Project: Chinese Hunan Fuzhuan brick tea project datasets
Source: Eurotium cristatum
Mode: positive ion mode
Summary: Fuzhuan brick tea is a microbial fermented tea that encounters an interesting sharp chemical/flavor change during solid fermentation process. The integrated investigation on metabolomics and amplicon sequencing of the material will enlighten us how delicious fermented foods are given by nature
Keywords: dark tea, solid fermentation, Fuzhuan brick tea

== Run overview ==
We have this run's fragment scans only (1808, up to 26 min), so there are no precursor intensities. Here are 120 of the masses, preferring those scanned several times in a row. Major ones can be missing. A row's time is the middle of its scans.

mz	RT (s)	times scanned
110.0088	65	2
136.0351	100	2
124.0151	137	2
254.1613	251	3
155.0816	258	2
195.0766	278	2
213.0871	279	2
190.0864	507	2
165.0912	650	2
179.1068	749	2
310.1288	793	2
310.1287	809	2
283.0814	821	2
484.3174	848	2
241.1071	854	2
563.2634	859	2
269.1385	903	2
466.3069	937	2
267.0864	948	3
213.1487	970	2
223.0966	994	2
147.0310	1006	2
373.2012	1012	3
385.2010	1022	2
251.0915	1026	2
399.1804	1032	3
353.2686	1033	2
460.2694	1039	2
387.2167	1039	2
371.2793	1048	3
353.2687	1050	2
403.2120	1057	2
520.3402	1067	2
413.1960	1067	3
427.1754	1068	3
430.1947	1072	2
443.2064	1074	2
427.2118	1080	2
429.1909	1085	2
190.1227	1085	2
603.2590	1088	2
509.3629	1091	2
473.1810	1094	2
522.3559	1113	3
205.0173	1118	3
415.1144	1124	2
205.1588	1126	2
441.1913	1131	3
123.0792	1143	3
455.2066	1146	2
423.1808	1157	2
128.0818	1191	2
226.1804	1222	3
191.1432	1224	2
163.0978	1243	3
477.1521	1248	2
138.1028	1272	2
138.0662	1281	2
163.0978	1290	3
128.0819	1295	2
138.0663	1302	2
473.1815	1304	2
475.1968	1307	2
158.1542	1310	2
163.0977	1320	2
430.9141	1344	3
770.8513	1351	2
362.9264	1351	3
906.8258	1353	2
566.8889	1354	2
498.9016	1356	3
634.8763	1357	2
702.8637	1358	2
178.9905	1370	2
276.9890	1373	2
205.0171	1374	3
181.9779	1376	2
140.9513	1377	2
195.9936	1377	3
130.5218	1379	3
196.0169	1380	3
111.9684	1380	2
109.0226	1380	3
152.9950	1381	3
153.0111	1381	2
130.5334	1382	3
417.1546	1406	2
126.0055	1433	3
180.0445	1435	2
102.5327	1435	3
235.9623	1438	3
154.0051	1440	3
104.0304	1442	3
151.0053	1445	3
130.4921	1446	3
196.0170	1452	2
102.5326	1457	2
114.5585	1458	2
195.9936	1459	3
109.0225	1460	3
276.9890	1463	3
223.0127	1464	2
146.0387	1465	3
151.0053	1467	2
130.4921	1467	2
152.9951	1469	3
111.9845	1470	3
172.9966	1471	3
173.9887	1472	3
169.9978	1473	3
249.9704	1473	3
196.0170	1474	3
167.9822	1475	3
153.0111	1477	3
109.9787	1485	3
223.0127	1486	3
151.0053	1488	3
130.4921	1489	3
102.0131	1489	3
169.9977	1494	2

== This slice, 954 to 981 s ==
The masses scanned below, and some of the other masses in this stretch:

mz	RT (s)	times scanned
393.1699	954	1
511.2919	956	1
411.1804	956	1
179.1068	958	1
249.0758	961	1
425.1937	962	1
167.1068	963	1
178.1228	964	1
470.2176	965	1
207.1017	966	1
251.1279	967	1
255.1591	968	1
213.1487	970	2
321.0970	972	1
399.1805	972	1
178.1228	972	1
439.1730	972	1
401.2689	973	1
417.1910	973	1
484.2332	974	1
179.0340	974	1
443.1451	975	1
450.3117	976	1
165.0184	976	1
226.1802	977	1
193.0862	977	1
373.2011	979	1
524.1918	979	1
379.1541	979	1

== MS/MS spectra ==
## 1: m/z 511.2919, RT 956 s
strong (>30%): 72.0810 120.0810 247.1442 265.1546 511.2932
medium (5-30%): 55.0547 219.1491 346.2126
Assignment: Likely formula C28H38N4O5 ([M+H]+, ion C28H39N4O5+). Likely class: Polypeptides.
Peaks: 55.0547: C4H7+; 72.0810: C4H10N+; 120.0810: C8H10N+; 219.1491: C13H19N2O+; 247.1442: C14H19N2O2+; 265.1546: C14H21N2O3+; 346.2126: C19H28N3O3+; 511.2932: C28H39N4O5+ (precursor)
Structure candidates for C28H38N4O5 [M+H]+, most likely first: CC(C)C(N)C(=O)NC(Cc1ccccc1)C(=O)NC(Cc1ccccc1)C(=O)NC(C(=O)O)C(C)C (in silico) 0.20; Bilaid A, CC(C)C(NC(=O)C(N)Cc1ccccc1)C(=O)NC(C(=O)NC(Cc1ccccc1)C(=O)O)C(C)C 0.05; other 0.75

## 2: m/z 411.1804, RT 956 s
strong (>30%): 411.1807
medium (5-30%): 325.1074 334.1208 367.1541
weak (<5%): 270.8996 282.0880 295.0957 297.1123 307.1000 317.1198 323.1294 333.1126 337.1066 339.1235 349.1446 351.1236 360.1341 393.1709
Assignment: The ion is C24H27O6+. Likely class: Benzopyrans.
Peaks: 297.1123: C18H17O4+; 323.1294: C20H19O4+; 325.1074: C19H17O5+; 333.1126: C21H17O4+; 334.1208: C21H18O4+•; 339.1235: C20H19O5+; 349.1446: C22H21O4+; 351.1236: C21H19O5+; 367.1541: C22H23O5+; 393.1709: C24H25O5+; 411.1807: C24H27O6+ (precursor)

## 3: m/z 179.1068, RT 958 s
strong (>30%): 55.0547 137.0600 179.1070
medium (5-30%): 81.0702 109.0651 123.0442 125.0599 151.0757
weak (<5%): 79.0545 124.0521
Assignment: Likely formula C11H14O2 ([M+H]+, ion C11H15O2+).
Peaks: 55.0547: C4H7+; 79.0545: C6H7+; 81.0702: C6H9+; 109.0651: C7H9O+; 123.0442: C7H7O2+; 125.0599: C7H9O2+; 137.0600: C8H9O2+; 151.0757: C9H11O2+; 179.1070: C11H15O2+ (precursor)

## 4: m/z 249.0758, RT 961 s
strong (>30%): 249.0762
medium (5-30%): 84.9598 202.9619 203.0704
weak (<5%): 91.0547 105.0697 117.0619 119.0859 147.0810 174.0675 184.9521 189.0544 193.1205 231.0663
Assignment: Likely formula C13H12O5 ([M+H]+, ion C13H13O5+).
Peaks: 91.0547: C7H7+; 105.0697: C8H9+; 119.0859: C9H11+; 147.0810: C10H11O+; 189.0544: C11H9O3+; 203.0704: C12H11O3+; 231.0663: C13H11O4+; 249.0762: C13H13O5+ (precursor)

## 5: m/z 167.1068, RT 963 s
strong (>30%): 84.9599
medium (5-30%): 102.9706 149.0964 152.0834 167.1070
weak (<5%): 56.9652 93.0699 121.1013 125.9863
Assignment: Ion formula probably C10H15O2+. Some main peaks are unassigned, so the spectrum may be mixed.

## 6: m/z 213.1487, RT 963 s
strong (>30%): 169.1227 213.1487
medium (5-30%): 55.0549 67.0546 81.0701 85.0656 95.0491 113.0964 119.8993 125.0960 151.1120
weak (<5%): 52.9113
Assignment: The ion is C12H21O3+.
Peaks: 55.0549: C4H7+; 67.0546: C5H7+; 81.0701: C6H9+; 85.0656: C5H9O+; 95.0491: C6H7O+; 113.0964: C7H13O+; 125.0960: C8H13O+; 151.1120: C10H15O+; 169.1227: C10H17O2+; 213.1487: C12H21O3+ (precursor)

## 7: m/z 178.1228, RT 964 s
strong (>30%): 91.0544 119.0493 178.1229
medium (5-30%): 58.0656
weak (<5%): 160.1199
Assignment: The ion is C11H16NO+.
Peaks: 58.0656: C3H8N+; 91.0544: C7H7+; 119.0493: C8H7O+; 178.1229: C11H16NO+ (precursor)
Structure candidates for C11H16NO [M]+, most likely first: (3-formylphenyl)methyl-trimethylazanium, C[N+](C)(C)Cc1cccc(C=O)c1 0.27; (2-formylphenyl)methyl-trimethylazanium, C[N+](C)(C)Cc1ccccc1C=O 0.27; trimethyl(phenacyl)azanium, C[N+](C)(C)CC(=O)c1ccccc1 0.16; (4-formylphenyl)methyl-trimethylazanium, C[N+](C)(C)Cc1ccc(C=O)cc1 0.04; other 0.26

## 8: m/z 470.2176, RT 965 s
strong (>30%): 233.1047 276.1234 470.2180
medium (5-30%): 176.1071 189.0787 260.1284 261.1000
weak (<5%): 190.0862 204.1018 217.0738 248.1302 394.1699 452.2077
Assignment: Ion formula probably C26H32NO7+.
Peaks: 176.1071: C11H14NO+; 189.0787: C11H11NO2+•; 190.0862: C11H12NO2+; 204.1018: C12H14NO2+; 233.1047: C13H15NO3+•; 260.1284: C15H18NO3+; 261.1000: C14H15NO4+•; 276.1234: C15H18NO4+; 452.2077: C26H30NO6+; 470.2180: C26H32NO7+ (precursor)

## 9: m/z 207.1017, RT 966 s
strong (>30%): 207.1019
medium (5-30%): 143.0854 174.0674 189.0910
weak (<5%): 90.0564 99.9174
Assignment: The ion is C12H15O3+.
Peaks: 143.0854: C11H11+; 174.0674: C11H10O2+•; 189.0910: C12H13O2+; 207.1019: C12H15O3+ (precursor)

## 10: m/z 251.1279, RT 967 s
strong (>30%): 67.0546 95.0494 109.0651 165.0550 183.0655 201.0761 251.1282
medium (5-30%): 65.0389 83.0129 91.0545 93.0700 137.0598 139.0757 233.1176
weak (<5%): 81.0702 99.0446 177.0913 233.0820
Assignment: Likely formula C14H18O4 ([M+H]+, ion C14H19O4+).
Peaks: 65.0389: C5H5+; 67.0546: C5H7+; 81.0702: C6H9+; 83.0129: C4H3O2+; 91.0545: C7H7+; 93.0700: C7H9+; 95.0494: C6H7O+; 99.0446: C5H7O2+; 109.0651: C7H9O+; 137.0598: C8H9O2+; 139.0757: C8H11O2+; 165.0550: C9H9O3+; 183.0655: C9H11O4+; 233.1176: C14H17O3+; 251.1282: C14H19O4+ (precursor)

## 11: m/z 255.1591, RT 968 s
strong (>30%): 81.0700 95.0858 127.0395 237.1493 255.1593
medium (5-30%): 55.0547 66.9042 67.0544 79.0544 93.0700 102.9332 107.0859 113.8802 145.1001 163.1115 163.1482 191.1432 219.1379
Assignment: Likely formula C14H22O4 ([M+H]+, ion C14H23O4+).
Peaks: 55.0547: C4H7+; 67.0544: C5H7+; 79.0544: C6H7+; 81.0700: C6H9+; 93.0700: C7H9+; 95.0858: C7H11+; 107.0859: C8H11+; 127.0395: C6H7O3+; 163.1115: C11H15O+; 163.1482: C12H19+; 191.1432: C13H19O+; 219.1379: C14H19O2+; 237.1493: C14H21O3+; 255.1593: C14H23O4+ (precursor)
Structure candidates for C14H22O4 [M+H]+, most likely first: 4-methyl-2-octyl-5-oxo-2H-furan-3-carboxylic acid, CCCCCCCCC1OC(=O)C(C)=C1C(=O)O 0.10; CC(=CCCC(C)CO)CC1OC(=O)C(C)=C1O 0.04; other 0.86

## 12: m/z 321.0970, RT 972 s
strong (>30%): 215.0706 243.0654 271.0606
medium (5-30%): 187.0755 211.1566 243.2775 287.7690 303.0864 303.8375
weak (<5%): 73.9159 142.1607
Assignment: Likely formula C16H16O7 ([M+H]+, ion C16H17O7+).
Peaks: 187.0755: C12H11O2+; 215.0706: C13H11O3+; 243.0654: C14H11O4+; 271.0606: C15H11O5+; 303.0864: C16H15O6+

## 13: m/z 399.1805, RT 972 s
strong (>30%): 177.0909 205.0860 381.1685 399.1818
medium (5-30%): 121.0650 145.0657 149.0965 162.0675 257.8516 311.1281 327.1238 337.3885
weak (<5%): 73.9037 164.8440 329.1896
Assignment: Likely formula C23H26O6 ([M+H]+, ion C23H27O6+).
Peaks: 121.0650: C8H9O+; 145.0657: C10H9O+; 149.0965: C10H13O+; 177.0909: C11H13O2+; 205.0860: C12H13O3+; 311.1281: C19H19O4+; 327.1238: C19H19O5+; 399.1818: C23H27O6+ (precursor)

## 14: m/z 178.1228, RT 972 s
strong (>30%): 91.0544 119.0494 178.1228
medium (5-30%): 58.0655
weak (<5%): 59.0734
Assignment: The ion is C11H16NO+.
Peaks: 58.0655: C3H8N+; 91.0544: C7H7+; 119.0494: C8H7O+; 178.1228: C11H16NO+ (precursor)
Structure candidates for C11H16NO [M]+, most likely first: (3-formylphenyl)methyl-trimethylazanium, C[N+](C)(C)Cc1cccc(C=O)c1 0.27; (2-formylphenyl)methyl-trimethylazanium, C[N+](C)(C)Cc1ccccc1C=O 0.27; trimethyl(phenacyl)azanium, C[N+](C)(C)CC(=O)c1ccccc1 0.16; (4-formylphenyl)methyl-trimethylazanium, C[N+](C)(C)Cc1ccc(C=O)cc1 0.04; other 0.26

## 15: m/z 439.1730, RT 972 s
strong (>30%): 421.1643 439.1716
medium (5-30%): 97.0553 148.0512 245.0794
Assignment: Ion formula probably C23H28NaO7+.
Peaks: 245.0794: C12H14NaO4+; 421.1643: C23H26NaO6+; 439.1716: C23H28NaO7+ (precursor)

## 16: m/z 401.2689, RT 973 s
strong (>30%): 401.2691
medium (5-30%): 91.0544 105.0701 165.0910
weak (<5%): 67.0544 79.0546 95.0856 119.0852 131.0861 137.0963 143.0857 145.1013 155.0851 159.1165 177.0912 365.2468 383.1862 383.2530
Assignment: The ion is C25H37O4+.
Peaks: 67.0544: C5H7+; 79.0546: C6H7+; 91.0544: C7H7+; 95.0856: C7H11+; 105.0701: C8H9+; 119.0852: C9H11+; 131.0861: C10H11+; 137.0963: C9H13O+; 143.0857: C11H11+; 145.1013: C11H13+; 155.0851: C12H11+; 159.1165: C12H15+; 165.0910: C10H13O2+; 177.0912: C11H13O2+; 401.2691: C25H37O4+ (precursor)
Structure candidates for C25H36O4 [M+H]+, most likely first: Neocyclocitrinol C, CC(=CC(O)C(C)O)C1CCC2C3=CC(=O)C4CC(=CCC(O)C4)C3CCC12C 0.08; C=CC1(O)CCC2(C)C(CCC3C2CCC2(C)C(C4=CC(=O)OC4)CCC32O)C1 0.03; other 0.89

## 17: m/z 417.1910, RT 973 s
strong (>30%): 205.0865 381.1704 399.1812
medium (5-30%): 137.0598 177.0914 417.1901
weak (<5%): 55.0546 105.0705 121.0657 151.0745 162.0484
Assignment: The ion is C23H29O7+.
Peaks: 121.0657: C8H9O+; 137.0598: C8H9O2+; 177.0914: C11H13O2+; 205.0865: C12H13O3+; 381.1704: C23H25O5+; 399.1812: C23H27O6+; 417.1901: C23H29O7+ (precursor)

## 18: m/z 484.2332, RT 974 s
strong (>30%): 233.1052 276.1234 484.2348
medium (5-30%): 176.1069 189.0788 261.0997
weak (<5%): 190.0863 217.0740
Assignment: Ranked ion formulas (unconfirmed): C27H34NO7+ 0.89. The first would be C27H33NO7 as [M+H]+. If C27H34NO7+: assigned ions: 276.1234 C15H18NO4+, 176.1069 C11H14NO+.

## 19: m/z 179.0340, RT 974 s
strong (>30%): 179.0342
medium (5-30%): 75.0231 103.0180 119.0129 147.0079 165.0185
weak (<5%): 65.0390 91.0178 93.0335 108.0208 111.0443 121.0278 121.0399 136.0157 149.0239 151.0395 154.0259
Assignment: The ion is C9H7O4+.
Peaks: 65.0390: C5H5+; 93.0335: C6H5O+; 108.0208: C6H4O2+•; 136.0157: C7H4O3+•; 149.0239: C8H5O3+; 151.0395: C8H7O3+; 165.0185: C8H5O4+; 179.0342: C9H7O4+ (precursor)

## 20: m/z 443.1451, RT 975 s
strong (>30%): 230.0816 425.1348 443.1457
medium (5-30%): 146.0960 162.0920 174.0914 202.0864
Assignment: Appears at about the same time as scan 13, and the two masses fit one molecule, C23H26O6, as [M+H]+ there and [M+2Na-H]+ here. Without that clue: Ion formula probably C22H23N2O8+.
Peaks: 146.0960: C10H12N+; 162.0920: C10H12NO+; 174.0914: C11H12NO+; 202.0864: C12H12NO2+; 230.0816: C13H12NO3+; 425.1348: C22H21N2O7+; 443.1457: C22H23N2O8+ (precursor)

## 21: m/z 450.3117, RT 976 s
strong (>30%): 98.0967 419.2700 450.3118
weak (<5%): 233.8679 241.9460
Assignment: Likely formula C28H39N3O2 ([M+H]+, ion C28H40N3O2+).
Peaks: 98.0967: C6H12N+; 419.2700: C27H35N2O2+; 450.3118: C28H40N3O2+ (precursor)

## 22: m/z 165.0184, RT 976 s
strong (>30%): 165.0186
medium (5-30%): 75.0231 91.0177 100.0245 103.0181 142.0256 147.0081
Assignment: Likely formula C8H4O4 ([M+H]+, ion C8H5O4+).

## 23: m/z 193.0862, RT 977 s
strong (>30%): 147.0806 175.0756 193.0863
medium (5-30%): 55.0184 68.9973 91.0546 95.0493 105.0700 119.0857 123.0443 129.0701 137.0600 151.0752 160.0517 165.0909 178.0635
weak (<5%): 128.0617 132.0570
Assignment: The ion is C11H13O3+.
Peaks: 55.0184: C3H3O+; 68.9973: C3HO2+; 91.0546: C7H7+; 95.0493: C6H7O+; 105.0700: C8H9+; 119.0857: C9H11+; 123.0443: C7H7O2+; 129.0701: C10H9+; 137.0600: C8H9O2+; 147.0806: C10H11O+; 151.0752: C9H11O2+; 160.0517: C10H8O2+•; 165.0909: C10H13O2+; 175.0756: C11H11O2+; 193.0863: C11H13O3+ (precursor)
Structure candidates for C11H12O3 [M+H]+, most likely first: 3,7-dimethyl-1H-isochromene-6,8-diol, CC1=Cc2cc(O)c(C)c(O)c2CO1 0.41; 6,8-dihydroxy-7-methyl-3,4-dihydro-2H-naphthalen-1-one, Cc1c(O)cc2c(c1O)C(=O)CCC2 0.08; other 0.51

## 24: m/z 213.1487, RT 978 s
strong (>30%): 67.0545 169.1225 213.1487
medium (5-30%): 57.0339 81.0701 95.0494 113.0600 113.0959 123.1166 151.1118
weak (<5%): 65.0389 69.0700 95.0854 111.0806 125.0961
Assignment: The ion is C12H21O3+.
Peaks: 57.0339: C3H5O+; 65.0389: C5H5+; 67.0545: C5H7+; 81.0701: C6H9+; 95.0494: C6H7O+; 113.0600: C6H9O2+; 113.0959: C7H13O+; 123.1166: C9H15+; 151.1118: C10H15O+; 169.1225: C10H17O2+; 213.1487: C12H21O3+ (precursor)

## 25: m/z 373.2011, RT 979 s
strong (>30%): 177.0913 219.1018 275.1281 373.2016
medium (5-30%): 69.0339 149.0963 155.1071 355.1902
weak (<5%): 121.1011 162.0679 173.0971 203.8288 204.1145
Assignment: The ion is C22H29O5+.
Peaks: 69.0339: C4H5O+; 121.1011: C9H13+; 149.0963: C10H13O+; 155.1071: C9H15O2+; 177.0913: C11H13O2+; 219.1018: C13H15O3+; 275.1281: C16H19O4+; 355.1902: C22H27O4+; 373.2016: C22H29O5+ (precursor)

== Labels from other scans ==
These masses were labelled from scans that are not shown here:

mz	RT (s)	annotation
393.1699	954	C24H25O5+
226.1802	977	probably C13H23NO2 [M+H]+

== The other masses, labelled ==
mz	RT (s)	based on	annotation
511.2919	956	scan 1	probably C28H38N4O5 [M+H]+
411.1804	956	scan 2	C24H27O6+
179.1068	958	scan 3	probably C11H14O2 [M+H]+
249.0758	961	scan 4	probably C13H12O5 [M+H]+
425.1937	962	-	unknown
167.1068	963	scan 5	tentatively C10H15O2+ (the spectrum may be mixed)
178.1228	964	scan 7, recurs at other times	C11H16NO+ (perhaps background, or a peak's tail)
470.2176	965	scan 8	tentatively C26H32NO7+
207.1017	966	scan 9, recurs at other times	C12H15O3+ (perhaps background, or a peak's tail)
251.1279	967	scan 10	probably C14H18O4 [M+H]+
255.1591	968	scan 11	probably C14H22O4 [M+H]+
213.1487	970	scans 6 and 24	C12H21O3+
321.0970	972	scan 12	probably C16H16O7 [M+H]+
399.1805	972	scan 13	probably C23H26O6 [M+H]+
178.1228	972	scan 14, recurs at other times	C11H16NO+ (perhaps background, or a peak's tail)
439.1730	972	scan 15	tentatively C23H28NaO7+
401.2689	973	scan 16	C25H37O4+
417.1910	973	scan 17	C23H29O7+
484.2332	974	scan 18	unknown
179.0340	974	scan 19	C9H7O4+
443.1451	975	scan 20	tentatively C22H23N2O8+
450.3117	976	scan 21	probably C28H39N3O2 [M+H]+
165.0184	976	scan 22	probably C8H4O4 [M+H]+
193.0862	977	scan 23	C11H13O3+
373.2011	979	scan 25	C22H29O5+
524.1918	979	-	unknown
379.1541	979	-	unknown